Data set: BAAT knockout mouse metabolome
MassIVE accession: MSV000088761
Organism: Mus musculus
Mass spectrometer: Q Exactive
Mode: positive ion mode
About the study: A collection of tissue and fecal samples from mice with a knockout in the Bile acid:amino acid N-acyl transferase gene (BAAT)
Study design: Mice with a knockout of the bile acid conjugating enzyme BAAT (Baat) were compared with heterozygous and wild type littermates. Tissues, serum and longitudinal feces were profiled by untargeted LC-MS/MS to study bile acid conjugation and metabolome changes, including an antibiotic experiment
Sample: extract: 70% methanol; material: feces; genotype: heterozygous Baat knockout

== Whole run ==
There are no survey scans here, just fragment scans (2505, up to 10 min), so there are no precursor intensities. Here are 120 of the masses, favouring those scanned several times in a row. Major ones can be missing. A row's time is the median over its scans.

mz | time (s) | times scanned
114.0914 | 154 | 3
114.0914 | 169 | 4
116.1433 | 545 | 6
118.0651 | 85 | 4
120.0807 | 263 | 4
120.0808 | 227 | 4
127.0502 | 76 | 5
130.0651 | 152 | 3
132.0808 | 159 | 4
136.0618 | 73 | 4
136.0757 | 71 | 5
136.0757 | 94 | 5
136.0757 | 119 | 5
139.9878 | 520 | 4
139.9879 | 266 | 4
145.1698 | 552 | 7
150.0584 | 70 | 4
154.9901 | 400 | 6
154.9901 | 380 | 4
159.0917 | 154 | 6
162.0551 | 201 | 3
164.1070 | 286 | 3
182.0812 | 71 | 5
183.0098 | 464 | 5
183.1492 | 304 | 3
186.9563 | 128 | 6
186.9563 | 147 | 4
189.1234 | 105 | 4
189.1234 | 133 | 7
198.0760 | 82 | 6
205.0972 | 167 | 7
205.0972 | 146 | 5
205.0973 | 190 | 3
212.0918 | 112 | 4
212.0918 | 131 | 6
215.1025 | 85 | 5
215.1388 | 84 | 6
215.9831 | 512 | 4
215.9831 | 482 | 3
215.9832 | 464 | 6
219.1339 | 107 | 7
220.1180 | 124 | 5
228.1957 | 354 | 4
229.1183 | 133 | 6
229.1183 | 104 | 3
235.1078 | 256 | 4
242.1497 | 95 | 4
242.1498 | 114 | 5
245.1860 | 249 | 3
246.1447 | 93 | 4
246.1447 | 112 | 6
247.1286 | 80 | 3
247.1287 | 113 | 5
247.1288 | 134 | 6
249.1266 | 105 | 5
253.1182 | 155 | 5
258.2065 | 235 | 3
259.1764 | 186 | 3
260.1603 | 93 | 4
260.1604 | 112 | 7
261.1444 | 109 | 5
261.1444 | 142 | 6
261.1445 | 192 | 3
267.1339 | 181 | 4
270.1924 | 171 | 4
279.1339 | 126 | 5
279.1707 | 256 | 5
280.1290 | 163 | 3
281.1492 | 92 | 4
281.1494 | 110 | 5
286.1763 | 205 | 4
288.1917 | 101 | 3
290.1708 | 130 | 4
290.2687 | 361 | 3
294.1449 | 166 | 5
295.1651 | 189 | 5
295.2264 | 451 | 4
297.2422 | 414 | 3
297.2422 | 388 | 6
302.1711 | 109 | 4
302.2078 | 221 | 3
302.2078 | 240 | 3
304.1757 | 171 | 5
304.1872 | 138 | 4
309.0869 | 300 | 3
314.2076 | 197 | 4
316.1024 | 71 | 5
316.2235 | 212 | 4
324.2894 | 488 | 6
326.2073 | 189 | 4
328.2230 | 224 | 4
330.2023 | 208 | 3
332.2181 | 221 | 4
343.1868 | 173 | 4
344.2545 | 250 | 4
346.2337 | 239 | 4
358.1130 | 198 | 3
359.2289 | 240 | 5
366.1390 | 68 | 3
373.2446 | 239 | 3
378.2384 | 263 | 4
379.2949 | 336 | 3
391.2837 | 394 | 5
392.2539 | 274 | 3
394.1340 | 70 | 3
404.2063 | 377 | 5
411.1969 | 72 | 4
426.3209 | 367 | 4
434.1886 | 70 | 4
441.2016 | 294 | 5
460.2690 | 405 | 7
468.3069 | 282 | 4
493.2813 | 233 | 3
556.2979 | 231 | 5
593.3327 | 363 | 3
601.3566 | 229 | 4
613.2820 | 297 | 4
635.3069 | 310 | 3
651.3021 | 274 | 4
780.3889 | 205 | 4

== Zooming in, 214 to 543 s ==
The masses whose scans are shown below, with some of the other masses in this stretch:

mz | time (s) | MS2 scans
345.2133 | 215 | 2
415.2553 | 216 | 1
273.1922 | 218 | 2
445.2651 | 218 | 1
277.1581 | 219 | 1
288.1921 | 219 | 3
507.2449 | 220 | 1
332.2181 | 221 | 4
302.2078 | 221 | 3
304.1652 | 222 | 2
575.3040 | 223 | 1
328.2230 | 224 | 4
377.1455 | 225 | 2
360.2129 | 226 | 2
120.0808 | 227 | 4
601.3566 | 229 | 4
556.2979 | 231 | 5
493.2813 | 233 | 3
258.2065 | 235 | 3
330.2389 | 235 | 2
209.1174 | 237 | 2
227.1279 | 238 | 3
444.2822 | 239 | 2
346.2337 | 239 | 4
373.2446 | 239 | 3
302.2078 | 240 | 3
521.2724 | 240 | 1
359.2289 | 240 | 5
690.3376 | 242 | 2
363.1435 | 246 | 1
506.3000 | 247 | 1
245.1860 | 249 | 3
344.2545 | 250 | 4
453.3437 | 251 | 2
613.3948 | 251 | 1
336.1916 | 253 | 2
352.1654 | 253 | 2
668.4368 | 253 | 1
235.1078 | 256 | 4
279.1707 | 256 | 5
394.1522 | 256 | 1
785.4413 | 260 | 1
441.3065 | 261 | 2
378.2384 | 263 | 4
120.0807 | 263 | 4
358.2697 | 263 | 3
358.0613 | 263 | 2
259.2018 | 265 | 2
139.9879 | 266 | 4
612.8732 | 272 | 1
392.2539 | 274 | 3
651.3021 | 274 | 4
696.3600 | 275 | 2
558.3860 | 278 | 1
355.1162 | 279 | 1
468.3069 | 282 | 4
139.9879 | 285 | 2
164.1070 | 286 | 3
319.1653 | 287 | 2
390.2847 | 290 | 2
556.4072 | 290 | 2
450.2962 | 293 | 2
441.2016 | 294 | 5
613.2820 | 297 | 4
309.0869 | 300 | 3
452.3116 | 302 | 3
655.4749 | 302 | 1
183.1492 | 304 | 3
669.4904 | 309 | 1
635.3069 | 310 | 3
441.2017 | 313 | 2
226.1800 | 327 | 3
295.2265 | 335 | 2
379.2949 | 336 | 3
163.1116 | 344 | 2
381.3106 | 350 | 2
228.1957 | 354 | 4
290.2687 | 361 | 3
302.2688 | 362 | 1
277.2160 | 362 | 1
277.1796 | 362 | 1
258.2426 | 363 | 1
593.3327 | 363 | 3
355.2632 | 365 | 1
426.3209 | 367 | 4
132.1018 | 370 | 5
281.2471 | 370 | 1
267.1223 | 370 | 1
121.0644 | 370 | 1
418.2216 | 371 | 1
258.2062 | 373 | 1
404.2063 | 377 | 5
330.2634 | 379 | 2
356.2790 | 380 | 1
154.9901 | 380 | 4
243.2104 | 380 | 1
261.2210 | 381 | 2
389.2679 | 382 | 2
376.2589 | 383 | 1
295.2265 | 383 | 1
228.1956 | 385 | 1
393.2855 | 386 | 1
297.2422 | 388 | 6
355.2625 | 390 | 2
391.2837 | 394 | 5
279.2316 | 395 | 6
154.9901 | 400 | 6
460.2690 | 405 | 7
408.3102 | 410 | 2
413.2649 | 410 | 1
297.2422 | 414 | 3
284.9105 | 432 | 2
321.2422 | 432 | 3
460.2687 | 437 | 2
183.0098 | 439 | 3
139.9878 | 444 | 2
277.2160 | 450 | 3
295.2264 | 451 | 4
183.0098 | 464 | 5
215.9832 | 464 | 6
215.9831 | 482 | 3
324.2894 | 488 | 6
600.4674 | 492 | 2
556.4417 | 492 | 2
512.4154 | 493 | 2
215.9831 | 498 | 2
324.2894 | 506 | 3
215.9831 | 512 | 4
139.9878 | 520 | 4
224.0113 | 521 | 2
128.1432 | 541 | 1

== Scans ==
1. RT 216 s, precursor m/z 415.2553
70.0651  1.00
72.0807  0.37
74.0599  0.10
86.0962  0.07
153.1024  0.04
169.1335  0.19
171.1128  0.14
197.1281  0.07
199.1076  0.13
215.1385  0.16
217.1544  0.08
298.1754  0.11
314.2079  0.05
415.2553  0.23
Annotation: Ion C19H35N4O6+, likely [M+H]+ of C19H34N4O6; structure open. Confidence 0.98.
Ranked candidates for C19H34N4O6 [M+H]+: 0.21 CC(C)C(NC(=O)C(NC(=O)C1CCCN1C(=O)C(N)C(C)O)C(C)C)C(=O)O (in silico); 0.79 not listed
Peaks: 70.0651 C4H8N+; 72.0807 C4H10N+; 74.0599 C3H8NO+; 86.0962 C5H12N+; 169.1335 C9H17N2O+; 171.1128 C8H15N2O2+; 197.1281 C10H17N2O2+; 199.1076 C9H15N2O3+; 215.1385 C10H19N2O3+; 217.1544 C10H21N2O3+ (loss of C9H14N2O3); 298.1754 C14H24N3O4+ (loss of C5H11NO2); 314.2079 C15H28N3O4+ (loss of C4H7NO2); 415.2553 C19H35N4O6+ (precursor)

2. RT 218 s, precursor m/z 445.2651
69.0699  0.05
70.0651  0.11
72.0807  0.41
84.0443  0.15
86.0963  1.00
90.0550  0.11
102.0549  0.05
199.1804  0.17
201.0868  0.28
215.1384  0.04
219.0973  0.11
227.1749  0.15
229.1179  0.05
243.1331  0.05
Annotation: Ion C20H37N4O7+, likely [M+H]+ of C20H36N4O7; structure open. Confidence 0.97.
Peaks: 69.0699 C5H9+; 70.0651 C4H8N+; 72.0807 C4H10N+; 84.0443 C4H6NO+; 86.0963 C5H12N+; 90.0550 C3H8NO2+; 102.0549 C4H8NO2+; 199.1804 C11H23N2O+; 201.0868 C8H13N2O4+; 219.0973 C8H15N2O5+; 227.1749 C12H23N2O2+; 229.1179 C10H17N2O4+; 243.1331 C11H19N2O4+

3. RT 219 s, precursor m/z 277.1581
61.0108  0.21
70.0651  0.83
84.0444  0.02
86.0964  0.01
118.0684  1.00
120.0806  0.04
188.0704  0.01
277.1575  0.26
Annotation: Ion C12H25N2O3S+, likely [M+H]+ of C12H24N2O3S; structure open. Confidence 1.00. Class: Carboxylic acids and derivatives.
Peaks: 61.0108 C2H5S+; 70.0651 C4H8N+; 118.0684 C5H12NS+ (loss of C7H13NO3); 277.1575 C12H25N2O3S+ (precursor)

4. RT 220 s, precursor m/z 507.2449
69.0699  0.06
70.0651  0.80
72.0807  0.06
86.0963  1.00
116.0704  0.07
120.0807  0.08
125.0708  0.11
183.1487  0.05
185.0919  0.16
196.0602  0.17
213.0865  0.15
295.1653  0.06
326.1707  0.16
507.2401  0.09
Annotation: Ion C24H35N4O8+, likely [M+H]+ of C24H34N4O8; structure open. Confidence 0.95.
Ranked candidates for C24H34N4O8 [M+H]+: 0.15 CCC(C)C(NC(=O)C1CCCN1C(=O)C(N)CC(=O)O)C(=O)NC(Cc1ccc(O)cc1)C(=O)O (in silico); 0.85 not listed
Peaks: 69.0699 C5H9+; 70.0651 C4H8N+; 72.0807 C4H10N+; 86.0963 C5H12N+; 116.0704 C5H10NO2+; 120.0807 C8H10N+; 125.0708 C6H9N2O+; 183.1487 C10H19N2O+; 185.0919 C8H13N2O3+; 196.0602 C9H10NO4+; 213.0865 C9H13N2O4+; 295.1653 C15H23N2O4+; 326.1707 C15H24N3O5+ (loss of C9H11NO3); 507.2401 C24H35N4O8+ (precursor)

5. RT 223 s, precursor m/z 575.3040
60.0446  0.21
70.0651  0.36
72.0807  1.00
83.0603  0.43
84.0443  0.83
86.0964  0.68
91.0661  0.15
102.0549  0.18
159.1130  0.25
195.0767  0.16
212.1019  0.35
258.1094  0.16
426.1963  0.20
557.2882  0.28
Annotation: Ion C24H43N6O10+, likely [M+H]+ of C24H42N6O10; structure open. Confidence 0.95. Class: Carboxylic acids and derivatives.
Peaks: 60.0446 C2H6NO+; 70.0651 C4H8N+; 72.0807 C4H10N+; 83.0603 C4H7N2+; 84.0443 C4H6NO+; 86.0964 C5H12N+; 102.0549 C4H8NO2+; 159.1130 C7H15N2O2+; 195.0767 C9H11N2O3+; 258.1094 C12H18O6+•

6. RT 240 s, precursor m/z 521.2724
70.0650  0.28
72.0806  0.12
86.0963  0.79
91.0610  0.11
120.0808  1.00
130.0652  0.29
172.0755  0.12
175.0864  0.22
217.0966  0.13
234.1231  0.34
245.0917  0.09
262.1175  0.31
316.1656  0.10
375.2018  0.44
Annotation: Tentative composition C24H37N6O7+. Confidence 0.71.
Peaks: 70.0650 C4H8N+; 72.0806 C4H10N+; 86.0963 C5H12N+; 120.0808 C8H10N+; 130.0652 C9H8N+; 172.0755 C11H10NO+; 175.0864 C10H11N2O+; 217.0966 C12H13N2O2+; 234.1231 C12H16N3O2+; 245.0917 C13H13N2O3+; 316.1656 C17H22N3O3+; 375.2018 C19H27N4O4+ (loss of C5H10N2O3)

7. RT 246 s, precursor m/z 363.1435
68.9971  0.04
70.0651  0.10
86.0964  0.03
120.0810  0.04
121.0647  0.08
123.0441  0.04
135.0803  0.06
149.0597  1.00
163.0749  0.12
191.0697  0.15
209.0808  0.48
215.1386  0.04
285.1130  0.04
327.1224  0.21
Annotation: Ion C19H23O7+, likely [M+H]+ of C19H22O7; structure open. Confidence 0.84.
Peaks: 121.0647 C8H9O+; 135.0803 C9H11O+; 149.0597 C9H9O2+; 163.0749 C10H11O2+; 191.0697 C11H11O3+ (loss of C8H12O4); 209.0808 C11H13O4+ (loss of C8H10O3); 327.1224 C19H19O5+ (loss of 2 H2O)

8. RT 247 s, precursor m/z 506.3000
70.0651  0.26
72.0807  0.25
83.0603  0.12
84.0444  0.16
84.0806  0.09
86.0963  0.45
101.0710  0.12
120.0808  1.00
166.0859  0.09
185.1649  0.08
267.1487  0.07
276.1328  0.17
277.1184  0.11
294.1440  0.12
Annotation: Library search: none. Formula: undetermined. Small ions: 120.0808 C8H10N+, 101.0710 C4H9N2O+, 86.0963 C5H12N+, 84.0806 C5H10N+, 84.0444 C4H6NO+, 83.0603 C4H7N2+, 72.0807 C4H10N+, 70.0651 C4H8N+. Possible markers: 120.0808 (phenylalanine immonium), 86.0963 (leucine or isoleucine immonium), 84.0444 (glutamate or glutamine fragment).

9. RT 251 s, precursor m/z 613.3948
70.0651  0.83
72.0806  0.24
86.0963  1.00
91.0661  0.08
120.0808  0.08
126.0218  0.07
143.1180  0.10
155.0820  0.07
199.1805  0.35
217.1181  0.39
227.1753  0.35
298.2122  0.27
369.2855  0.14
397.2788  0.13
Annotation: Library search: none. Formula: undetermined. Small ions: 143.1180 C7H15N2O+, 120.0808 C8H10N+, 86.0963 C5H12N+, 72.0806 C4H10N+, 70.0651 C4H8N+. Possible markers: 86.0963 (leucine or isoleucine immonium), 70.0651 (proline immonium).

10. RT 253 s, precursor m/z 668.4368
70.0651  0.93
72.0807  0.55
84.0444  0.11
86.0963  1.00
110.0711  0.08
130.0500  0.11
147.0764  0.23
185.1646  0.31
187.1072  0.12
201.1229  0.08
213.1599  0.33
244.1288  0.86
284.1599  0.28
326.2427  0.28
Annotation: Ion C32H58N7O8+, likely [M+H]+ of C32H57N7O8; structure open. Confidence 0.89.
Peaks: 70.0651 C4H8N+; 72.0807 C4H10N+; 84.0444 C4H6NO+; 86.0963 C5H12N+; 110.0711 C5H8N3+; 130.0500 C5H8NO3+; 147.0764 C5H11N2O3+; 185.1646 C10H21N2O+; 187.1072 C8H15N2O3+; 201.1229 C9H17N2O3+; 213.1599 C11H21N2O2+; 244.1288 C10H18N3O4+; 284.1599 C13H22N3O4+; 326.2427 C17H32N3O3+

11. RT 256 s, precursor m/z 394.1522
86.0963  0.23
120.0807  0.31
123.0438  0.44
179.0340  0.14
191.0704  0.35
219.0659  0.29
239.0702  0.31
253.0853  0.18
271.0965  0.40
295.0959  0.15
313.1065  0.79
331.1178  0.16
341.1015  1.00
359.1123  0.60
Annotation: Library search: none. Formula: undetermined. Small ions: 123.0438 C7H7O2+, 120.0807 C8H10N+, 86.0963 C5H12N+. Possible markers: 120.0807 (phenylalanine immonium), 86.0963 (leucine or isoleucine immonium).

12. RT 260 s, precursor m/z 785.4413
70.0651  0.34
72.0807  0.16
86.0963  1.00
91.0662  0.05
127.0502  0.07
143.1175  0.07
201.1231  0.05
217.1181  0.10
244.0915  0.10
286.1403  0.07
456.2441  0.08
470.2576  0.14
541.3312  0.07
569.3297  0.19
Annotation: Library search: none. Formula: undetermined. Small ions: 143.1175 C7H15N2O+, 127.0502 C5H7N2O2+, 86.0963 C5H12N+, 72.0807 C4H10N+, 70.0651 C4H8N+. Possible markers: 86.0963 (leucine or isoleucine immonium), 70.0651 (proline immonium).

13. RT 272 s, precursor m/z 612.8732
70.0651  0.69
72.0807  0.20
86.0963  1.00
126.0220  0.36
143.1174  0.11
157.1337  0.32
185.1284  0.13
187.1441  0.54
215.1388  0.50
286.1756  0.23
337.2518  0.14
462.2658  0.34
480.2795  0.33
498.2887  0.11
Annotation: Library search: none. Formula: undetermined. Small ions: 157.1337 C8H17N2O+, 143.1174 C7H15N2O+, 86.0963 C5H12N+, 72.0807 C4H10N+, 70.0651 C4H8N+. Possible markers: 86.0963 (leucine or isoleucine immonium), 70.0651 (proline immonium).

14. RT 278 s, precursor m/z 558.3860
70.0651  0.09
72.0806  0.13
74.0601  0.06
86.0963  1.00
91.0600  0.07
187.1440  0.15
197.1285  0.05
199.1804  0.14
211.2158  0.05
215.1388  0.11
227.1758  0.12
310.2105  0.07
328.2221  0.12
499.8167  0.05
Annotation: [M+H]+ of C27H51N5O7; a weak lead is CCC(C)C(NC(=O)C(N)CC(C)C)C(=O)NC(CO)C(=O)NC(CC(C)C)C(=O)NC(CC(C)C)C(=O)O or something close to it. Confidence 0.51.
Peaks: 70.0651 C4H8N+; 72.0806 C4H10N+; 74.0601 C3H8NO+; 86.0963 C5H12N+; 187.1440 C9H19N2O2+; 197.1285 C10H17N2O2+; 199.1804 C11H23N2O+; 211.2158 C13H27N2+; 215.1388 C10H19N2O3+; 227.1758 C12H23N2O2+; 328.2221 C16H30N3O4+

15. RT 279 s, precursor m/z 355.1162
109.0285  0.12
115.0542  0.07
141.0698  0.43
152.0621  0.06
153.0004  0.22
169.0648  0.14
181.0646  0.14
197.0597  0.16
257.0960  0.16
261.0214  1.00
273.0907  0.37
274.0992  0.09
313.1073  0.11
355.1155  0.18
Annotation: Tentative composition C20H19O6+. Another ion of the same compound would help confirm this. Confidence 0.59.
Peaks: 109.0285 C6H5O2+; 115.0542 C9H7+; 141.0698 C11H9+; 169.0648 C12H9O+ (loss of C8H10O5); 181.0646 C13H9O+ (loss of C7H10O5); 197.0597 C13H9O2+ (loss of C7H10O4); 257.0960 C19H13O+; 273.0907 C19H13O2+; 313.1073 C18H17O5+ (loss of C2H2O); 355.1155 C20H19O6+ (precursor)

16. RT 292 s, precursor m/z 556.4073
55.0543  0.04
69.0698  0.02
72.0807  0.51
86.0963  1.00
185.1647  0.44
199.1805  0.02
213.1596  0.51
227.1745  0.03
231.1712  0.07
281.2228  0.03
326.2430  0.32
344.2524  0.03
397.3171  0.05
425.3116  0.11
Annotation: Ion C28H54N5O6+, likely [M+H]+ of C28H53N5O6; structure open. Confidence 0.99.
Peaks: 72.0807 C4H10N+; 86.0963 C5H12N+; 185.1647 C10H21N2O+; 213.1596 C11H21N2O2+; 326.2430 C17H32N3O3+; 397.3171 C21H41N4O3+ (loss of C7H13NO3); 425.3116 C22H41N4O4+ (loss of C6H13NO2)

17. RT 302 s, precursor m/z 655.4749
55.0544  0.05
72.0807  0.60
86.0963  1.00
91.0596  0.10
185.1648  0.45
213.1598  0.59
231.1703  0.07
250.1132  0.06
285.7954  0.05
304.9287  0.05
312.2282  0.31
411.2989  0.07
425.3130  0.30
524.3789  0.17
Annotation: Ion C33H63N6O7+, likely [M+H]+ of C33H62N6O7; structure open. Confidence 0.98. Class: Carboxylic acids and derivatives.
Peaks: 55.0544 C4H7+; 72.0807 C4H10N+; 86.0963 C5H12N+; 185.1648 C10H21N2O+; 213.1598 C11H21N2O2+; 231.1703 C11H23N2O3+; 312.2282 C16H30N3O3+; 524.3789 C27H50N5O5+ (loss of C6H13NO2)

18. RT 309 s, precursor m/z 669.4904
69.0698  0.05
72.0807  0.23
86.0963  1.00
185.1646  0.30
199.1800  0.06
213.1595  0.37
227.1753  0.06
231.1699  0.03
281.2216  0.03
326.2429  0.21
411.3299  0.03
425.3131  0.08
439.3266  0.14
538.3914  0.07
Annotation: [M+H]+ of C34H64N6O7; a weak lead is CCC(C)C(NC(=O)C(CC(C)C)NC(=O)C(NC(=O)C(NC(=O)C(N)CC(C)C)C(C)C)C(C)C)C(=O)NC(CC(C)C)C(=O)O or something close to it. Confidence 0.52.
Peaks: 69.0698 C5H9+; 72.0807 C4H10N+; 86.0963 C5H12N+; 185.1646 C10H21N2O+; 199.1800 C11H23N2O+; 213.1595 C11H21N2O2+; 227.1753 C12H23N2O2+; 326.2429 C17H32N3O3+; 439.3266 C23H43N4O4+

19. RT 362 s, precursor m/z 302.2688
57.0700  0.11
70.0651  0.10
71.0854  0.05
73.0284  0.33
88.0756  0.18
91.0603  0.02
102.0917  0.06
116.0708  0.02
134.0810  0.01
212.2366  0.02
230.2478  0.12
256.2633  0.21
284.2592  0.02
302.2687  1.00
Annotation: Ion C17H36NO3+, likely [M+H]+ of C17H35NO3; structure open. Confidence 0.76.
Peaks: 57.0700 C4H9+; 70.0651 C4H8N+; 71.0854 C5H11+; 73.0284 C3H5O2+; 88.0756 C4H10NO+; 102.0917 C5H12NO+; 116.0708 C5H10NO2+ (loss of C12H26O); 134.0810 C5H12NO3+ (loss of C12H24); 212.2366 C14H30N+ (loss of C3H6O3); 230.2478 C14H32NO+ (loss of C3H4O2); 256.2633 C16H34NO+ (loss of CH2O2); 284.2592 C17H34NO2+ (loss of H2O); 302.2687 C17H36NO3+ (precursor)

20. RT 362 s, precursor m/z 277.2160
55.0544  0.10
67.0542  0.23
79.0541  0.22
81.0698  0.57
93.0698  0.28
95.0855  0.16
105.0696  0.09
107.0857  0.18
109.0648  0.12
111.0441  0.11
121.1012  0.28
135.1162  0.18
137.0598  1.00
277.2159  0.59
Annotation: Ion formula C18H29O2+; adduct and structure open. Confidence 1.00. Class: Fatty Acyls.
Peaks: 55.0544 C4H7+; 67.0542 C5H7+; 79.0541 C6H7+ (loss of C12H22O2); 81.0698 C6H9+ (loss of C12H20O2); 93.0698 C7H9+ (loss of C11H20O2); 95.0855 C7H11+ (loss of C11H18O2); 105.0696 C8H9+ (loss of C10H20O2); 107.0857 C8H11+ (loss of C10H18O2); 109.0648 C7H9O+ (loss of C11H20O); 111.0441 C6H7O2+ (loss of C12H22); 121.1012 C9H13+ (loss of C9H16O2); 135.1162 C10H15+ (loss of C8H14O2); 137.0598 C8H9O2+ (loss of C10H20); 277.2159 C18H29O2+ (precursor)

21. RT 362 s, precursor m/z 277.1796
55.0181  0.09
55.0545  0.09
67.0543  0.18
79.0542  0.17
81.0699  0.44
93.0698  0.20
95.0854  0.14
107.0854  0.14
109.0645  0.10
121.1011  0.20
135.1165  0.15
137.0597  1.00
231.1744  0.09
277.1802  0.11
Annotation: Ion formula C17H25O3+; adduct and structure open. Confidence 1.00.
Peaks: 55.0181 C3H3O+; 55.0545 C4H7+; 67.0543 C5H7+; 79.0542 C6H7+ (loss of C11H18O3); 81.0699 C6H9+ (loss of C11H16O3); 93.0698 C7H9+ (loss of C10H16O3); 95.0854 C7H11+ (loss of C10H14O3); 107.0854 C8H11+ (loss of C9H14O3); 109.0645 C7H9O+ (loss of C10H16O2); 121.1011 C9H13+ (loss of C8H12O3); 135.1165 C10H15+ (loss of C7H10O3); 137.0597 C8H9O2+ (loss of C9H16O); 231.1744 C16H23O+ (loss of CH2O2); 277.1802 C17H25O3+ (precursor)

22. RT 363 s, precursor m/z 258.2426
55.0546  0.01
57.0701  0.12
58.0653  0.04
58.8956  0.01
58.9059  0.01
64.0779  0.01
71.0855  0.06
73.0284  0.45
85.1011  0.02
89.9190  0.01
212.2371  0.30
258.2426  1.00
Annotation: Ion C15H32NO2+, likely [M+H]+ of C15H31NO2; structure open. Confidence 0.85. Class: Carboxylic acids and derivatives.
Peaks: 57.0701 C4H9+; 58.0653 C3H8N+; 71.0855 C5H11+ (loss of C10H21NO2); 73.0284 C3H5O2+ (loss of C12H27N); 212.2371 C14H30N+ (loss of CH2O2); 258.2426 C15H32NO2+ (precursor)

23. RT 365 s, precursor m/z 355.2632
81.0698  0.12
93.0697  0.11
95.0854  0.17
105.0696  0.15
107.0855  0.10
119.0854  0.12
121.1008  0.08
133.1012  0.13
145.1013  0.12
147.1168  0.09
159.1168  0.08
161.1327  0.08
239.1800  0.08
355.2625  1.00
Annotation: Ion formula C24H35O2+; adduct and structure open. Possibly formed in the source. Confidence 1.00.
Peaks: 81.0698 C6H9+; 93.0697 C7H9+; 95.0854 C7H11+; 105.0696 C8H9+; 107.0855 C8H11+; 119.0854 C9H11+; 121.1008 C9H13+; 133.1012 C10H13+; 145.1013 C11H13+; 147.1168 C11H15+; 159.1168 C12H15+ (loss of C12H20O2); 161.1327 C12H17+ (loss of C12H18O2); 239.1800 C18H23+ (loss of C6H12O2); 355.2625 C24H35O2+ (precursor)

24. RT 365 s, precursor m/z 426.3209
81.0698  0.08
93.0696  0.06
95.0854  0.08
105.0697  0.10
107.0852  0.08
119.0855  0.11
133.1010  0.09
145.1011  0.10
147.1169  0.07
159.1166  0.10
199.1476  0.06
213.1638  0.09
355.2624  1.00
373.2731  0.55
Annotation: C24H40O5, seen as [M+NH4]+. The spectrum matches cholic acid, CC(CCC(=O)O)C1CCC2C3C(O)CC4CC(O)CCC4(C)C3CC(O)C12C (MSI level 2).
Peaks: 81.0698 C6H9+; 93.0696 C7H9+; 95.0854 C7H11+; 105.0697 C8H9+; 107.0852 C8H11+; 119.0855 C9H11+; 133.1010 C10H13+; 145.1011 C11H13+; 147.1169 C11H15+; 159.1166 C12H15+; 199.1476 C15H19+; 213.1638 C16H21+; 355.2624 C24H35O2+; 373.2731 C24H37O3+ (loss of 2 H2O + NH3)

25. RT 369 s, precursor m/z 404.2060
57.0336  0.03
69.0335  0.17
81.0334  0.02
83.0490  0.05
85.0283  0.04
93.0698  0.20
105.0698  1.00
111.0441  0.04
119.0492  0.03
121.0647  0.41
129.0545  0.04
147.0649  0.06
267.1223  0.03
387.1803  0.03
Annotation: Ion C22H30NO6+, likely [M+NH4]+ of C22H26O6; structure open. Confidence 0.97.
Ranked candidates for C22H26O6 [M+NH4]+: 0.47 Cc1ccc(C2OC3COC(c4ccc(C)cc4)OC3C(C(O)CO)O2)cc1; 0.09 Cc1ccc(C2OCC(C(O)C(O)C3COC(c4ccc(C)cc4)O3)O2)cc1; 0.04 Cc1ccccc1C1OC2COC(c3ccccc3C)OC2C(C(O)CO)O1; 0.03 Cc1ccc(C2OCC(C3OC(c4ccc(C)cc4)OC3C(O)CO)O2)cc1; 0.37 not listed
Peaks: 69.0335 C4H5O+; 83.0490 C5H7O+; 93.0698 C7H9+; 105.0698 C8H9+; 121.0647 C8H9O+; 129.0545 C6H9O3+; 147.0649 C6H11O4+

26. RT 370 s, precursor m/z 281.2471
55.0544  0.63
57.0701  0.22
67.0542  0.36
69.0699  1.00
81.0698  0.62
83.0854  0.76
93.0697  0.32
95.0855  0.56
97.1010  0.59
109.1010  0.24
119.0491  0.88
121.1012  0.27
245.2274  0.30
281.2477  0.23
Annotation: Ion formula C18H33O2+; adduct and structure open. Confidence 1.00.
Peaks: 55.0544 C4H7+; 57.0701 C4H9+; 67.0542 C5H7+; 69.0699 C5H9+; 81.0698 C6H9+; 83.0854 C6H11+ (loss of C12H22O2); 93.0697 C7H9+ (loss of C11H24O2); 95.0855 C7H11+ (loss of C11H22O2); 97.1010 C7H13+ (loss of C11H20O2); 109.1010 C8H13+ (loss of C10H20O2); 121.1012 C9H13+ (loss of C9H20O2); 281.2477 C18H33O2+ (precursor)

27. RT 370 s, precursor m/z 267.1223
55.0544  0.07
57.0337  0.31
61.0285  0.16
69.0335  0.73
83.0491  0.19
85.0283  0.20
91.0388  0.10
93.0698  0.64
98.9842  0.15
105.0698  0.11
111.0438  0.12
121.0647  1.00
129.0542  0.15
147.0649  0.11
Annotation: Ion formula C14H19O5+; adduct and structure open. Confidence 1.00.
Ranked candidates for C14H20O6 [M+H-H2O]+: 0.06 Cc1ccc(C2OC(CO)C(O)C(C(O)CO)O2)cc1; 0.06 Cc1ccc(C2OCC(O)C(C(O)C(O)CO)O2)cc1; 0.88 not listed
Peaks: 55.0544 C4H7+; 57.0337 C3H5O+; 61.0285 C2H5O2+; 69.0335 C4H5O+ (loss of C10H14O4); 83.0491 C5H7O+ (loss of C9H12O4); 85.0283 C4H5O2+ (loss of C10H14O3); 91.0388 C3H7O3+ (loss of C11H12O2); 93.0698 C7H9+ (loss of C7H10O5); 105.0698 C8H9+ (loss of C6H10O5); 111.0438 C6H7O2+ (loss of C8H12O3); 121.0647 C8H9O+ (loss of C6H10O4); 129.0542 C6H9O3+ (loss of C8H10O2); 147.0649 C6H11O4+ (loss of C8H8O)

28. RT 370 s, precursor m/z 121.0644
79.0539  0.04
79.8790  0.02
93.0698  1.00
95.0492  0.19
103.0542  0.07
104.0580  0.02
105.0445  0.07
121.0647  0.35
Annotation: Ion formula C8H9O+; adduct and structure open. Confidence 1.00.
Peaks: 93.0698 C7H9+ (loss of CO); 95.0492 C6H7O+ (loss of C2H2); 103.0542 C8H7+ (loss of H2O); 121.0647 C8H9O+ (precursor)

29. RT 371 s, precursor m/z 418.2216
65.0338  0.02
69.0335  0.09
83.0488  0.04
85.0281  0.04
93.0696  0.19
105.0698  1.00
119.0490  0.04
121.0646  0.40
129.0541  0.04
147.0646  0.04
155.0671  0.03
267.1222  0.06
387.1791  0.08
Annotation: Ion C22H29N5NaO2+; neutral C22H29N5O2, RDBE 11; structure open.
Peaks: 69.0335 C4H5O+; 83.0488 C5H7O+; 85.0281 C4H5O2+; 93.0696 C7H9+; 105.0698 C8H9+; 121.0646 C8H9O+; 147.0646 C5H8N4Na+; 267.1222 C13H16N4NaO+ (loss of C9H13NO); 387.1791 C21H24N4NaO2+ (loss of CH5N)

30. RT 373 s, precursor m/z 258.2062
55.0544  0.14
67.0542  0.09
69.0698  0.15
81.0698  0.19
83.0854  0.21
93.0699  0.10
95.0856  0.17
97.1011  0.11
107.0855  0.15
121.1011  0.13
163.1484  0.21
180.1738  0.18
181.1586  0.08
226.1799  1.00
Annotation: Ion C14H28NO3+, likely [M+H]+ of C14H27NO3; structure open. Confidence 0.99.
Peaks: 55.0544 C4H7+; 67.0542 C5H7+ (loss of C9H21NO3); 69.0698 C5H9+ (loss of C9H19NO3); 81.0698 C6H9+ (loss of C8H19NO3); 83.0854 C6H11+ (loss of C8H17NO3); 93.0699 C7H9+; 95.0856 C7H11+ (loss of C7H17NO3); 97.1011 C7H13+ (loss of C7H15NO3); 107.0855 C8H11+; 121.1011 C9H13+; 163.1484 C12H19+; 180.1738 C12H22N+ (loss of C2H6O3); 181.1586 C12H21O+ (loss of C2H7NO2); 226.1799 C13H24NO2+ (loss of CH4O)

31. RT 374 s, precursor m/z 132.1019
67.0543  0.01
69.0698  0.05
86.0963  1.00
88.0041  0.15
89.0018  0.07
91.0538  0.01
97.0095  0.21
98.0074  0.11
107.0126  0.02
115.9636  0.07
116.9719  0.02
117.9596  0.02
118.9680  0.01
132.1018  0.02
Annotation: Ion C6H14NO2+, likely [M+H]+ of C6H13NO2; structure open. Confidence 1.00. Class: Carboxylic acids and derivatives.
Ranked candidates for C6H13NO2 [M+H]+: 0.13 Leucine, CC(C)CC(N)C(=O)O; 0.06 Isoleucine, CCC(C)C(N)C(=O)O; 0.04 Norleucine, CCCCC(N)C(=O)O; 0.77 not listed
Peaks: 69.0698 C5H9+ (loss of CH5NO2); 86.0963 C5H12N+ (loss of CH2O2); 132.1018 C6H14NO2+ (precursor)

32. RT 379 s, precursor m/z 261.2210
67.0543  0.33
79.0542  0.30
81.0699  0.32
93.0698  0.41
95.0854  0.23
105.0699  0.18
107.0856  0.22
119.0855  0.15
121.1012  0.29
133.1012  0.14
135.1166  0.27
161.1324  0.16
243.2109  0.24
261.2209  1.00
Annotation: Ion formula C18H29O+; adduct and structure open. Confidence 1.00.
Peaks: 67.0543 C5H7+ (loss of C13H22O); 79.0542 C6H7+ (loss of C12H22O); 81.0699 C6H9+ (loss of C12H20O); 93.0698 C7H9+ (loss of C11H20O); 95.0854 C7H11+ (loss of C11H18O); 105.0699 C8H9+ (loss of C10H20O); 107.0856 C8H11+ (loss of C10H18O); 119.0855 C9H11+ (loss of C9H18O); 121.1012 C9H13+ (loss of C9H16O); 133.1012 C10H13+ (loss of C8H16O); 135.1166 C10H15+ (loss of C8H14O); 161.1324 C12H17+ (loss of C6H12O); 243.2109 C18H27+ (loss of H2O); 261.2209 C18H29O+ (precursor)

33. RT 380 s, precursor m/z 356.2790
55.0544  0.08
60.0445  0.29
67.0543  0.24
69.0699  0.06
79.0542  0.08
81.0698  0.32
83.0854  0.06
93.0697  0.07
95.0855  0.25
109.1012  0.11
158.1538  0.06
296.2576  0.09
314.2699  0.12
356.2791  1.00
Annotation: Ion formula C20H38NO4+; adduct and structure open. Confidence 1.00.
Peaks: 55.0544 C4H7+; 60.0445 C2H6NO+; 67.0543 C5H7+; 69.0699 C5H9+; 79.0542 C6H7+; 81.0698 C6H9+; 83.0854 C6H11+; 93.0697 C7H9+; 95.0855 C7H11+; 109.1012 C8H13+; 158.1538 C9H20NO+ (loss of C11H18O3); 296.2576 C18H34NO2+ (loss of C2H4O2); 356.2791 C20H38NO4+ (precursor)

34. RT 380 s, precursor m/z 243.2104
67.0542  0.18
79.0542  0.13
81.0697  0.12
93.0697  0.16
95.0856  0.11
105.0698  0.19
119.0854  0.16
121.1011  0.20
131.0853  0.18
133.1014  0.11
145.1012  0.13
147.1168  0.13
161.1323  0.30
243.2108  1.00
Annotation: Ion formula C18H27+; adduct and structure open. Another ion of the same compound would help confirm this. Confidence 0.97.
Peaks: 67.0542 C5H7+ (loss of C13H20); 79.0542 C6H7+ (loss of C12H20); 81.0697 C6H9+ (loss of C12H18); 93.0697 C7H9+ (loss of C11H18); 95.0856 C7H11+ (loss of C11H16); 105.0698 C8H9+ (loss of C10H18); 119.0854 C9H11+ (loss of C9H16); 121.1011 C9H13+ (loss of C9H14); 131.0853 C10H11+ (loss of C8H16); 133.1014 C10H13+ (loss of C8H14); 145.1012 C11H13+ (loss of C7H14); 147.1168 C11H15+ (loss of C7H12); 161.1323 C12H17+ (loss of C6H10); 243.2108 C18H27+ (precursor)

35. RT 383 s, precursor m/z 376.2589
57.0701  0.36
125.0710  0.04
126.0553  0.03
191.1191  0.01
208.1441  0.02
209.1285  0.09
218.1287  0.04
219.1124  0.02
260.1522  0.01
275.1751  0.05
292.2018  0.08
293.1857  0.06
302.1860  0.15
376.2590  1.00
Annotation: Ion formula C21H34N3O3+; adduct and structure open. Confidence 0.97. Class: Benzene and substituted derivatives.
Peaks: 57.0701 C4H9+; 125.0710 C6H9N2O+; 126.0553 C6H8NO2+; 208.1441 C11H18N3O+ (loss of C10H16O2); 209.1285 C11H17N2O2+ (loss of C10H17NO); 218.1287 C12H16N3O+ (loss of C9H18O2); 219.1124 C12H15N2O2+ (loss of C9H19NO); 275.1751 C16H23N2O2+ (loss of C5H11NO); 292.2018 C16H26N3O2+ (loss of C5H8O); 293.1857 C16H25N2O3+ (loss of C5H9N); 302.1860 C17H24N3O2+ (loss of C4H10O); 376.2590 C21H34N3O3+ (precursor)

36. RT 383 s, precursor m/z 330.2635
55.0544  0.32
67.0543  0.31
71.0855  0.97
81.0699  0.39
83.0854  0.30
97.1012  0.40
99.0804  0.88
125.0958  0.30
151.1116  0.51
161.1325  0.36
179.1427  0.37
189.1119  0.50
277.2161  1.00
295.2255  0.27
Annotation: Ion C18H36NO4+, likely [M+NH4]+ of C18H32O4; structure open. Confidence 0.98.
Peaks: 55.0544 C4H7+; 67.0543 C5H7+; 71.0855 C5H11+; 81.0699 C6H9+; 83.0854 C6H11+; 97.1012 C7H13+; 99.0804 C6H11O+; 125.0958 C8H13O+; 151.1116 C10H15O+; 161.1325 C12H17+; 179.1427 C12H19O+; 189.1119 C9H17O4+ (loss of C9H19N); 277.2161 C18H29O2+ (loss of 2 H2O + NH3); 295.2255 C18H31O3+ (loss of H2O + NH3)

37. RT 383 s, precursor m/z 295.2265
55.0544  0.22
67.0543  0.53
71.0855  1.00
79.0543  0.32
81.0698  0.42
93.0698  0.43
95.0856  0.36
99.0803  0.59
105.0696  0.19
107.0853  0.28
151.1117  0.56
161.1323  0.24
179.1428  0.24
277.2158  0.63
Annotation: Ion formula C18H31O3+; adduct and structure open. Confidence 1.00.
Peaks: 55.0544 C4H7+; 67.0543 C5H7+; 71.0855 C5H11+; 79.0543 C6H7+; 81.0698 C6H9+; 93.0698 C7H9+; 95.0856 C7H11+; 99.0803 C6H11O+ (loss of C12H20O2); 105.0696 C8H9+ (loss of C10H22O3); 107.0853 C8H11+ (loss of C10H20O3); 151.1117 C10H15O+ (loss of C8H16O2); 161.1323 C12H17+ (loss of C6H14O3); 179.1428 C12H19O+ (loss of C6H12O2); 277.2158 C18H29O2+ (loss of H2O)

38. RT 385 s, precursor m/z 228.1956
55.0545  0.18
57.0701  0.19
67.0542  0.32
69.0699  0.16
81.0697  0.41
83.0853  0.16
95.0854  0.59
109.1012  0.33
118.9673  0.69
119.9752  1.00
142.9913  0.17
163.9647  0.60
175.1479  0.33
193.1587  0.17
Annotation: Ion formula C13H26NO2+; adduct and structure open.

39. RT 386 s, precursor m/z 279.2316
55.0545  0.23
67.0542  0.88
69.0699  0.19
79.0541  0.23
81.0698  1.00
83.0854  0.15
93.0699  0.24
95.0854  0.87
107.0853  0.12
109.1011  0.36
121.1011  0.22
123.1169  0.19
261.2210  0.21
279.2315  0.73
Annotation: Ion formula C18H31O2+; adduct and structure open. Confidence 1.00. Class: Fatty Acyls.
Peaks: 55.0545 C4H7+; 67.0542 C5H7+; 69.0699 C5H9+; 79.0541 C6H7+; 81.0698 C6H9+ (loss of C12H22O2); 83.0854 C6H11+ (loss of C12H20O2); 93.0699 C7H9+ (loss of C11H22O2); 95.0854 C7H11+ (loss of C11H20O2); 107.0853 C8H11+ (loss of C10H20O2); 109.1011 C8H13+ (loss of C10H18O2); 121.1011 C9H13+ (loss of C9H18O2); 123.1169 C9H15+ (loss of C9H16O2); 261.2210 C18H29O+ (loss of H2O); 279.2315 C18H31O2+ (precursor)

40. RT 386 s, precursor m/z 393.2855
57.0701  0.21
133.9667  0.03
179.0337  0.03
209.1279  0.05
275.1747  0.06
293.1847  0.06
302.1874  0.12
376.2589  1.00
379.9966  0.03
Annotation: [M+NH4]+ of C21H33N3O3; best candidate, uncertain: CC(C)(C)C(=O)Nc1cc(NC(=O)C(C)(C)C)cc(NC(=O)C(C)(C)C)c1. Confidence 0.60. Class: Benzene and substituted derivatives.
Ranked candidates for C21H33N3O3 [M+NH4]+: 0.60 CC(C)(C)C(=O)Nc1cc(NC(=O)C(C)(C)C)cc(NC(=O)C(C)(C)C)c1; 0.40 not listed
Peaks: 57.0701 C4H9+; 209.1279 C11H17N2O2+ (loss of C10H20N2O); 275.1747 C16H23N2O2+ (loss of C5H14N2O); 302.1874 C19H26O3+•; 376.2589 C21H34N3O3+ (loss of NH3)

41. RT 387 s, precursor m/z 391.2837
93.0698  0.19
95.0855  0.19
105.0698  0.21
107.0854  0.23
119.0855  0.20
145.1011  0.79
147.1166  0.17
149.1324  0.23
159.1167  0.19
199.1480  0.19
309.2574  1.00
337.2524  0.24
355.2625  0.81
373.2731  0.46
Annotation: [M+H]+ of 12-Ketolithocholic acid (C24H38O4); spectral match. CC(CCC(=O)O)C1CCC2C3CCC4CC(O)CCC4(C)C3CC(=O)C12C.
Peaks: 93.0698 C7H9+; 95.0855 C7H11+; 105.0698 C8H9+; 107.0854 C8H11+; 119.0855 C9H11+; 145.1011 C11H13+; 147.1166 C11H15+; 149.1324 C11H17+; 159.1167 C12H15+; 199.1480 C15H19+ (loss of C9H20O4); 309.2574 C23H33+; 337.2524 C24H33O+ (loss of 3 H2O); 355.2625 C24H35O2+ (loss of 2 H2O); 373.2731 C24H37O3+ (loss of H2O)

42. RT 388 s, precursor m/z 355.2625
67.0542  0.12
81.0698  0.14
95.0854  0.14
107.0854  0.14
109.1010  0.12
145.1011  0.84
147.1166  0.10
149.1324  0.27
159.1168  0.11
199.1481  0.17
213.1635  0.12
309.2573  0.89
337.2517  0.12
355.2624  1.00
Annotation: Appears at about the same time as scan 41, and together they fit one molecule, C24H38O4, as [M+H]+ there and [M+H-2H2O]+ here. The ion is then C24H35O2+.
Peaks: 67.0542 C5H7+; 81.0698 C6H9+; 95.0854 C7H11+; 107.0854 C8H11+; 109.1010 C8H13+; 145.1011 C11H13+; 147.1166 C11H15+; 149.1324 C11H17+; 159.1168 C12H15+ (loss of C12H20O2); 199.1481 C15H19+ (loss of C9H16O2); 213.1635 C16H21+ (loss of C8H14O2); 309.2573 C23H33+ (loss of CH2O2); 337.2517 C24H33O+ (loss of H2O); 355.2624 C24H35O2+ (precursor)

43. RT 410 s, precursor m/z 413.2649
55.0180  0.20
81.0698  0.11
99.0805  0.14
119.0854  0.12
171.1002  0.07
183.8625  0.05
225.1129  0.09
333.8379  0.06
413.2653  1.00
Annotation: [M+Na]+ of C24H38O4; a weak lead is 3a,7k-chenodeoxy-cholic-acid, CC(CCC(=O)O)C1CCC2C3C(=O)CC4CC(O)CCC4(C)C3CCC12C or something close to it. Confidence 0.60. Class: Steroids and steroid derivatives. A better scan would help confirm this.
Ranked candidates for C24H38O4 [M+Na]+: 0.24 3a,7k-chenodeoxy-cholic-acid, CC(CCC(=O)O)C1CCC2C3C(=O)CC4CC(O)CCC4(C)C3CCC12C; 0.13 12alpha-hydroxy-3-oxo-5beta-cholan-24-oate, CC(CCC(=O)O)C1CCC2C3CCC4CC(=O)CCC4(C)C3CC(O)C12C; 0.12 CC(CCC(=O)O)C1CCC2C3CC(=O)C4CC(O)CCC4(C)C3CCC12C; 0.09 3beta,19-Dihydroxychol-5-en-24-oic Acid, CC(CCC(=O)O)C1CCC2C3CC=C4CC(O)CCC4(CO)C3CCC12C; 0.03 3beta-Hydroxy-11-oxo-5beta-cholan-24-oic Acid, CC(CCC(=O)O)C1CCC2C3CCC4CC(O)CCC4(C)C3C(=O)CC12C; 0.39 not listed
Peaks: 55.0180 C3H3O+; 81.0698 C6H9+; 99.0805 C6H11O+; 119.0854 C9H11+; 225.1129 C12H17O4+ (loss of C12H21Na); 413.2653 C24H38NaO4+ (precursor)

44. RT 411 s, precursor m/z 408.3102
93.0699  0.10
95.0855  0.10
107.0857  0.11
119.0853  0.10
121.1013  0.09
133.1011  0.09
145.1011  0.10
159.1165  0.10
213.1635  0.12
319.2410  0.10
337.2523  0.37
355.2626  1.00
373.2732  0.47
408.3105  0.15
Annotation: Comes out with scan 43, and together they fit one molecule, C24H38O4, as [M+Na]+ there and [M+NH4]+ here. From this scan alone: [M+NH4]+ of C24H38O4; a weak lead is 7alpha-hydroxy-3-oxo-5beta-cholan-24-oate, CC(CCC(=O)O)C1CCC2C3C(O)CC4CC(=O)CCC4(C)C3CCC12C or something close to it. Confidence 0.67. Class: Steroids and steroid derivatives.
Peaks: 93.0699 C7H9+; 95.0855 C7H11+; 107.0857 C8H11+; 119.0853 C9H11+; 121.1013 C9H13+; 133.1011 C10H13+; 145.1011 C11H13+; 159.1165 C12H15+; 213.1635 C16H21+; 319.2410 C24H31+; 337.2523 C24H33O+; 355.2626 C24H35O2+ (loss of 2 H2O + NH3); 373.2732 C24H37O3+ (loss of H2O + NH3); 408.3105 C24H42NO4+ (precursor)

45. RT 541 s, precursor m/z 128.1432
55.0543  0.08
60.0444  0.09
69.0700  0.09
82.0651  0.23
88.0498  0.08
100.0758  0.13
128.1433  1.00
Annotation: Ion formula C8H18N+; adduct and structure open.

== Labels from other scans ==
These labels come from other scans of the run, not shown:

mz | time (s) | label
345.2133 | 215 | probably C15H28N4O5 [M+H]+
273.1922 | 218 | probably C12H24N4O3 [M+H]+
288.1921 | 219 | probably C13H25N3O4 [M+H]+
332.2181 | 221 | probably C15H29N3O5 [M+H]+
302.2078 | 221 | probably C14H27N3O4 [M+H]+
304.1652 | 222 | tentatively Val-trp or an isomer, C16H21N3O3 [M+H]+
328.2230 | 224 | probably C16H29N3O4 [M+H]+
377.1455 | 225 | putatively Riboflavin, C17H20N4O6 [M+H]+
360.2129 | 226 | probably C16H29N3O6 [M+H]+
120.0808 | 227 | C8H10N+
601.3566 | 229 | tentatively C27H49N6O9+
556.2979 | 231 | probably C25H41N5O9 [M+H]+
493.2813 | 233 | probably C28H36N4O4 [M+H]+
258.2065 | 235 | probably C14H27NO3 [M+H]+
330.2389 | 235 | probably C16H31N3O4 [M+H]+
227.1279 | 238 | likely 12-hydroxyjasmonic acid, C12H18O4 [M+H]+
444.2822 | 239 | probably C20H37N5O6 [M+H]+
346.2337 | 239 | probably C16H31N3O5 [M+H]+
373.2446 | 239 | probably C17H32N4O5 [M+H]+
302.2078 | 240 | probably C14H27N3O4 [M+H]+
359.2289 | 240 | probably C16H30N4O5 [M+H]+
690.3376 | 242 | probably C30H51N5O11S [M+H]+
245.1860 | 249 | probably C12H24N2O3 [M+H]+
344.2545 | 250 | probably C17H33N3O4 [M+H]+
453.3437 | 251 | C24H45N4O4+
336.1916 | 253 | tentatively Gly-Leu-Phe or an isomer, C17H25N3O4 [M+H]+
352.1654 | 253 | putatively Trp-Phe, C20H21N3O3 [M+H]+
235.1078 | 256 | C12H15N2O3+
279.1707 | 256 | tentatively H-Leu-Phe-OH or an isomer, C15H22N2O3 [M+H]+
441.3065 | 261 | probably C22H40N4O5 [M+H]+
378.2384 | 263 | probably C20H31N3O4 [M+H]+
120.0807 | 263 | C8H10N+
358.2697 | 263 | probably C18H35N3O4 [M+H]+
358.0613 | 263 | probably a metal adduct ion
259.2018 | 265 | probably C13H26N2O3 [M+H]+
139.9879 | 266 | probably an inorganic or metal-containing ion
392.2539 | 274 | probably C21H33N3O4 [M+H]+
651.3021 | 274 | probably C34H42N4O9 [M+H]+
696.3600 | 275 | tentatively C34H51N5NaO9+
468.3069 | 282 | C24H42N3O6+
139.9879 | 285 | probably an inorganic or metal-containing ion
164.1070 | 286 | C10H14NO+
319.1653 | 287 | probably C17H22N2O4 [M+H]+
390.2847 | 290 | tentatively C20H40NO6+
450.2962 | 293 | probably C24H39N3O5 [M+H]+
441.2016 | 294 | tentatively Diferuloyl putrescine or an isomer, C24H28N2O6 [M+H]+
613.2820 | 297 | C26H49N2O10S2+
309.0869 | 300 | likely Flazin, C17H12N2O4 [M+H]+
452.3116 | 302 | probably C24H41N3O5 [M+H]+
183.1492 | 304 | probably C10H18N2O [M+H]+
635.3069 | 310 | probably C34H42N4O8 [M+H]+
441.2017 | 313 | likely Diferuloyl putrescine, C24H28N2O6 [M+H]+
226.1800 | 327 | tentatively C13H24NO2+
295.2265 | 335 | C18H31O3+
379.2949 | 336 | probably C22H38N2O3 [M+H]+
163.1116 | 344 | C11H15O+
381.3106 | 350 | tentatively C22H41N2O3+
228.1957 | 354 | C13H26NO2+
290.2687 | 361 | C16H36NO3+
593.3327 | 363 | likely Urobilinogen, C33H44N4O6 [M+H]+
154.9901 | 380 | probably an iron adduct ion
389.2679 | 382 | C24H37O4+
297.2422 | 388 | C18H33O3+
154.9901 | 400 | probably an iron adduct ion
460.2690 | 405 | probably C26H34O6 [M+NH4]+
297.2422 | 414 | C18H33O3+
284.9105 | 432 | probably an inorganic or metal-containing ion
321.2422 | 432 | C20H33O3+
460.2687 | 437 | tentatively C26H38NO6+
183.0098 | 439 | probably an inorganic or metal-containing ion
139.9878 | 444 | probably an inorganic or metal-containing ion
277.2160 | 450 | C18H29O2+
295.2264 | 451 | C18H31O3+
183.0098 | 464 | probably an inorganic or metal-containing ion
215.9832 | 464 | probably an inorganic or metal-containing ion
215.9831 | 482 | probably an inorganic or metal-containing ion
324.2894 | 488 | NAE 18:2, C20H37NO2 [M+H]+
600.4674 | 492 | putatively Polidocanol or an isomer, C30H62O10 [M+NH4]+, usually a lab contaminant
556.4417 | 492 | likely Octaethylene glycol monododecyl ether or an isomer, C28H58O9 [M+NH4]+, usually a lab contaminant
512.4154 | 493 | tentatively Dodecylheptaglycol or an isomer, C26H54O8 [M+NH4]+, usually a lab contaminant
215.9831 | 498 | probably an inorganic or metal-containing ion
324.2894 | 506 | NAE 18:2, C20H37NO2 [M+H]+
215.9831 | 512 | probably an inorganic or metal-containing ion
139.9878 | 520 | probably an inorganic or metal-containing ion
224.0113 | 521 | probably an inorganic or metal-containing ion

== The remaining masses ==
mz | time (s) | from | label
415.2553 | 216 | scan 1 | probably C19H34N4O6 [M+H]+
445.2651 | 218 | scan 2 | probably C20H36N4O7 [M+H]+
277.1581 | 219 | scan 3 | probably C12H24N2O3S [M+H]+
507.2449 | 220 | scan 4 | probably C24H34N4O8 [M+H]+
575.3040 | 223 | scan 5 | probably C24H42N6O10 [M+H]+
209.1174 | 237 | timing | probably [M+H-H2O]+ of the molecule that gives 227.1279 (likely 12-hydroxyjasmonic acid)
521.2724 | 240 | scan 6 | tentatively C24H37N6O7+
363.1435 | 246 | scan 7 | probably C19H22O7 [M+H]+
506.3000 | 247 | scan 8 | not assigned
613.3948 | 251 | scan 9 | not assigned
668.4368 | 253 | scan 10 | probably C32H57N7O8 [M+H]+
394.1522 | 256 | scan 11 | not assigned
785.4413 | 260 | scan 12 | not assigned
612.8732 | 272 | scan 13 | not assigned
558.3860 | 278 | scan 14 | tentatively CCC(C)C(NC(=O)C(N)CC(C)C)C(=O)NC(CO)C(=O)NC(CC(C)C)C(=O)NC(CC(C)C)C(=O)O or an isomer, C27H51N5O7 [M+H]+
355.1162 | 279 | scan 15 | tentatively C20H19O6+
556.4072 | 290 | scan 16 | probably C28H53N5O6 [M+H]+
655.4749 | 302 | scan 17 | probably C33H62N6O7 [M+H]+
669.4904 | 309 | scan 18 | tentatively CCC(C)C(NC(=O)C(CC(C)C)NC(=O)C(NC(=O)C(NC(=O)C(N)CC(C)C)C(C)C)C(C)C)C(=O)NC(CC(C)C)C(=O)O or an isomer, C34H64N6O7 [M+H]+
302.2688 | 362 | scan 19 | probably C17H35NO3 [M+H]+
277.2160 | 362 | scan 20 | C18H29O2+
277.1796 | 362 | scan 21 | C17H25O3+
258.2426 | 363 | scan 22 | probably C15H31NO2 [M+H]+
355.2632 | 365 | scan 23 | C24H35O2+
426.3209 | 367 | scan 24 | putatively cholic acid, C24H40O5 [M+NH4]+
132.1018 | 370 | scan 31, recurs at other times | probably C6H13NO2 [M+H]+ (perhaps background, or a peak's tail)
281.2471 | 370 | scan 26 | C18H33O2+
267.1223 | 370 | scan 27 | C14H19O5+
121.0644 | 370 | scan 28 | C8H9O+
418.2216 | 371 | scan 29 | C22H29N5NaO2+
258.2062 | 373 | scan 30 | probably C14H27NO3 [M+H]+
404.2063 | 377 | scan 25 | probably C22H26O6 [M+NH4]+
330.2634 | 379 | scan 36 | probably C18H32O4 [M+NH4]+
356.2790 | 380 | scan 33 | C20H38NO4+
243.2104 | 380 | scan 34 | probably C18H27+
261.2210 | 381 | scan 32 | C18H29O+
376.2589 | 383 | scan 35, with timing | probably [M+H]+ of the molecule that gives 393.2855 (C21H33N3O3), usually a lab contaminant
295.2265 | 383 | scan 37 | C18H31O3+
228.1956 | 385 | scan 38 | probably C13H26NO2+
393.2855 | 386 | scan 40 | tentatively CC(C)(C)C(=O)Nc1cc(NC(=O)C(C)(C)C)cc(NC(=O)C(C)(C)C)c1, C21H33N3O3 [M+NH4]+, usually a lab contaminant
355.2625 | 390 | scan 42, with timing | probably [M+H-2H2O]+ of the molecule that gives 391.2837 (putatively 12-Ketolithocholic acid)
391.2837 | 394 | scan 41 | putatively 12-Ketolithocholic acid, C24H38O4 [M+H]+
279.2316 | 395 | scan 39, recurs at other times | C18H31O2+ (perhaps background, or a peak's tail)
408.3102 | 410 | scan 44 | tentatively 7alpha-hydroxy-3-oxo-5beta-cholan-24-oate or an isomer, C24H38O4 [M+NH4]+
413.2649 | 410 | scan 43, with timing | tentatively 3a,7k-chenodeoxy-cholic-acid or an isomer, C24H38O4 [M+Na]+, though it may just be [M+Na]+ of the molecule that gives 408.3102 (tentatively 7alpha-hydroxy-3-oxo-5beta-cholan-24-oate or an isomer)
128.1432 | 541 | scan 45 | probably C8H18N+

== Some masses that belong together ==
- At 238 s, 2 masses probably come from one molecule, likely 12-hydroxyjasmonic acid (C12H18O4): 227.1279 [M+H]+ and 209.1174 [M+H-H2O]+.
- At 386 s, 2 masses probably come from one molecule, tentatively CC(C)(C)C(=O)Nc1cc(NC(=O)C(C)(C)C)cc(NC(=O)C(C)(C)C)c1 (C21H33N3O3), usually a lab contaminant: 393.2855 [M+NH4]+ and 376.2589 [M+H]+.
- At 394 s, 2 masses probably come from one molecule, putatively 12-Ketolithocholic acid (C24H38O4): 391.2837 [M+H]+ and 355.2625 [M+H-2H2O]+.